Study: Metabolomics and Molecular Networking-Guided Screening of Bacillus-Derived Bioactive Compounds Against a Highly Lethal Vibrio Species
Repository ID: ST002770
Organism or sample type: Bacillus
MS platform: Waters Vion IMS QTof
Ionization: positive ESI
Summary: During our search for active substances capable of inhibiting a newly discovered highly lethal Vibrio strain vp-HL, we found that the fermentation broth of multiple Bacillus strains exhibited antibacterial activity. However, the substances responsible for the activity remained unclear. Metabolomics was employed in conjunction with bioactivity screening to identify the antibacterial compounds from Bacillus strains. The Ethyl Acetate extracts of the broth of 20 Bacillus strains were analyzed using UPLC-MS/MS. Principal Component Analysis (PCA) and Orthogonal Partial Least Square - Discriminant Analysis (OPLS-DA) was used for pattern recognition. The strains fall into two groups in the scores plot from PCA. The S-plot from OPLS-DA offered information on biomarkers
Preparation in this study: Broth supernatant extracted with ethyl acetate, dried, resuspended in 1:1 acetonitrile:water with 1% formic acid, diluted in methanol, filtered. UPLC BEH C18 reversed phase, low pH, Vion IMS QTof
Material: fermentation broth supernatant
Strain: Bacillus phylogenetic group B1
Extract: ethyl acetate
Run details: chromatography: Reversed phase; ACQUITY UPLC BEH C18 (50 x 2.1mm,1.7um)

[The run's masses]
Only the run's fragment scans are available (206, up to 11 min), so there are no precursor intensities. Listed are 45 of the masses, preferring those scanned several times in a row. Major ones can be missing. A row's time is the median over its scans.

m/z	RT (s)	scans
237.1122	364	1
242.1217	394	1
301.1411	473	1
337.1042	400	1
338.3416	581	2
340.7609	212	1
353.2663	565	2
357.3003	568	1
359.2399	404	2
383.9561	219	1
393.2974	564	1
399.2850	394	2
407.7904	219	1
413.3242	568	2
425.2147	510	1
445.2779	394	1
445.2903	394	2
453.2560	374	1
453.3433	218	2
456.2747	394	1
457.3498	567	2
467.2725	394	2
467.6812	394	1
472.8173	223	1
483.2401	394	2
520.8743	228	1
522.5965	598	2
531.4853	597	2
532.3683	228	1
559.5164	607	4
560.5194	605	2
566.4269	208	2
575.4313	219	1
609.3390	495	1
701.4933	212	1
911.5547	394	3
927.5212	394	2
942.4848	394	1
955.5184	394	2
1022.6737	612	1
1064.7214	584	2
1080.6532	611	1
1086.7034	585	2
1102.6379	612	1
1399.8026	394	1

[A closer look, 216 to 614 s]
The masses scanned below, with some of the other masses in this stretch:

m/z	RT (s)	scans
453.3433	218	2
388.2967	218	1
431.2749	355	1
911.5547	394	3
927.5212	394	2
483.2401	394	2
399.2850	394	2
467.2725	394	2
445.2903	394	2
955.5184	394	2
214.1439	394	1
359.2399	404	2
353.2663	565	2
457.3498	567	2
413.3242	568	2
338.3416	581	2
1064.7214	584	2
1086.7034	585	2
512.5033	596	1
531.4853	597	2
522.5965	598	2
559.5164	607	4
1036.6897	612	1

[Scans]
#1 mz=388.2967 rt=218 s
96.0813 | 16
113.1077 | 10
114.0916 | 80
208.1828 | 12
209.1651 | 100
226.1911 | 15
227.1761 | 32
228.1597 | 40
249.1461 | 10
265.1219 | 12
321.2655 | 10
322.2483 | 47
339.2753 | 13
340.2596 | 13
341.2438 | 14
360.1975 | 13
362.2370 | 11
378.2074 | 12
By mass alone: 114.0916 C6H12NO+, 113.1077 C6H13N2+, 96.0813 C6H10N+. Ranked ion formulas (unconfirmed): C23H38N3O2+ 0.10. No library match.

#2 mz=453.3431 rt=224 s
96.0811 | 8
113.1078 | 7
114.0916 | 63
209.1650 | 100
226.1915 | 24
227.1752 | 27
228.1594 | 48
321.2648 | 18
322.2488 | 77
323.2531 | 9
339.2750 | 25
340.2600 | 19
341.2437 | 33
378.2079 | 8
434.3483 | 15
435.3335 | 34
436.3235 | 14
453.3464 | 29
Composition C24H45N4O4+; not identified further. Confidence 0.99. Class: Lactams.
Annotated peaks: 96.0811 C6H10N+; 113.1078 C6H13N2+; 114.0916 C6H12NO+; 209.1650 C12H21N2O+; 226.1915 C12H24N3O+; 227.1752 C12H23N2O2+; 228.1594 C12H22NO3+; 321.2648 C18H33N4O+; 322.2488 C18H32N3O2+; 339.2750 C18H35N4O2+; 340.2600 C18H34N3O3+; 341.2437 C18H33N2O4+; 435.3335 C24H43N4O3+ (loss of H2O); 453.3464 precursor

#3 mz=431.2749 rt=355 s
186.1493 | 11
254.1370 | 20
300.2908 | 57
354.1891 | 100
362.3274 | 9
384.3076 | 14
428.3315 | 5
Ranked ion formulas (unconfirmed): C21H39N2O7+ 0.23. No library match.

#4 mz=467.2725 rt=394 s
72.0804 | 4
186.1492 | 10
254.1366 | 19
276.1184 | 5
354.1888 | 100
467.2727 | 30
C22H40N2NaO7+; most likely C22H40N2O7 as [M+Na]+. No structure assigned. Confidence 0.98. Class: Peptidomimetics.
Annotated peaks: 186.1492 C10H20NO2+; 254.1366 C11H21NNaO4+; 354.1888 C16H29NNaO6+; 467.2727 precursor

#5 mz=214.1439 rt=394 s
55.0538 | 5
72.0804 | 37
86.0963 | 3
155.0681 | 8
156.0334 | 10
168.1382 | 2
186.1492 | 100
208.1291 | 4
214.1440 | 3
Composition C11H20NO3+; not identified further. This scan alone may not settle the call. Confidence 0.93.
Annotated peaks: 55.0538 C4H7+; 72.0804 C4H10N+; 186.1492 C10H20NO2+ (loss of CO); 214.1440 precursor

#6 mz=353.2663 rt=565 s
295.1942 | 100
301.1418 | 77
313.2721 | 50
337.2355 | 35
Best ion formula, uncertain: C19H38NaO4+. Much of the strong signal is not assigned to this ion.

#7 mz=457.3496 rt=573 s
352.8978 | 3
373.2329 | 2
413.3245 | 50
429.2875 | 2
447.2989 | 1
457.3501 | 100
Composition C24H50NaO6+; not identified further. Confidence 0.91. Class: Organooxygen compounds.
Candidates for C24H50O6 [M+Na]+, with the chance of each: CCCCCCCCCCCCCCOCCOCCOCCOCCOCCO (0.38); CCCCCCCCCCCCOCC(C)OCC(C)OCCOCCOCCO (0.04); none of these (0.58)

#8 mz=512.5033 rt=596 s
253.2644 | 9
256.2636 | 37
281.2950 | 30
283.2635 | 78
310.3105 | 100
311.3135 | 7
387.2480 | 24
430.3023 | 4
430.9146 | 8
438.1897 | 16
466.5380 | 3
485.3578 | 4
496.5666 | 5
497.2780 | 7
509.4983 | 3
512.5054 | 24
Composition C32H66NO3+; not identified further. Confidence 0.97.
Annotated peaks: 256.2636 C16H34NO+; 283.2635 C18H35O2+; 310.3105 C20H40NO+; 512.5054 precursor

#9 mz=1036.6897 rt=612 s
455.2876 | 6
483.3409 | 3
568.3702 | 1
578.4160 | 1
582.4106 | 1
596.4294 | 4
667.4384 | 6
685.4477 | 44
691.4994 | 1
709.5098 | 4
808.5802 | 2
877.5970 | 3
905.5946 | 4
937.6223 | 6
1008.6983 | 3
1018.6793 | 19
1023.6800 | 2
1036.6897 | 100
Composition C53H94N7O13+; not identified further. Confidence 1.00. Class: Peptidomimetics.
Annotated peaks: 937.6223 C48H85N6O12+ (loss of C5H9NO); 1008.6983 C52H94N7O12+ (loss of CO); 1018.6793 C53H92N7O12+ (loss of H2O); 1036.6897 precursor

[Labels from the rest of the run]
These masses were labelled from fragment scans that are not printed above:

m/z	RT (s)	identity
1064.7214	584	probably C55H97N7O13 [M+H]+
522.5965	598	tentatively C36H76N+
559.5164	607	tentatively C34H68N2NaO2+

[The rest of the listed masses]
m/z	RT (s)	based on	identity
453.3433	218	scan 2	C24H45N4O4+
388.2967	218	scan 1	unassigned
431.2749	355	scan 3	unassigned
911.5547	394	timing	probably [2M+Na]+ of the molecule that gives 467.2725 (C22H40N2O7)
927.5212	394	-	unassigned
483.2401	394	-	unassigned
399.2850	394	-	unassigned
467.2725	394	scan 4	probably C22H40N2O7 [M+Na]+
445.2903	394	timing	probably [M+H]+ of the molecule that gives 467.2725 (C22H40N2O7)
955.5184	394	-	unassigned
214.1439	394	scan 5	probably C11H20NO3+
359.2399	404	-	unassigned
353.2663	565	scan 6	tentatively C19H38NaO4+ (the spectrum may be mixed)
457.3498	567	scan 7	C24H50NaO6+
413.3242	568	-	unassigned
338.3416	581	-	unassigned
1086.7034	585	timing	probably [M+Na]+ of the molecule that gives 1064.7214 (C55H97N7O13)
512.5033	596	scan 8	C32H66NO3+
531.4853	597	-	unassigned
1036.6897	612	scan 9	C53H94N7O13+

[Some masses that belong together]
- At 394 s, 3 masses probably come from one molecule, C22H40N2O7: 467.2725 [M+Na]+, 445.2903 [M+H]+ and 911.5547 [2M+Na]+.
- At 584 s, 2 masses probably come from one molecule, C55H97N7O13: 1064.7214 [M+H]+ and 1086.7034 [M+Na]+.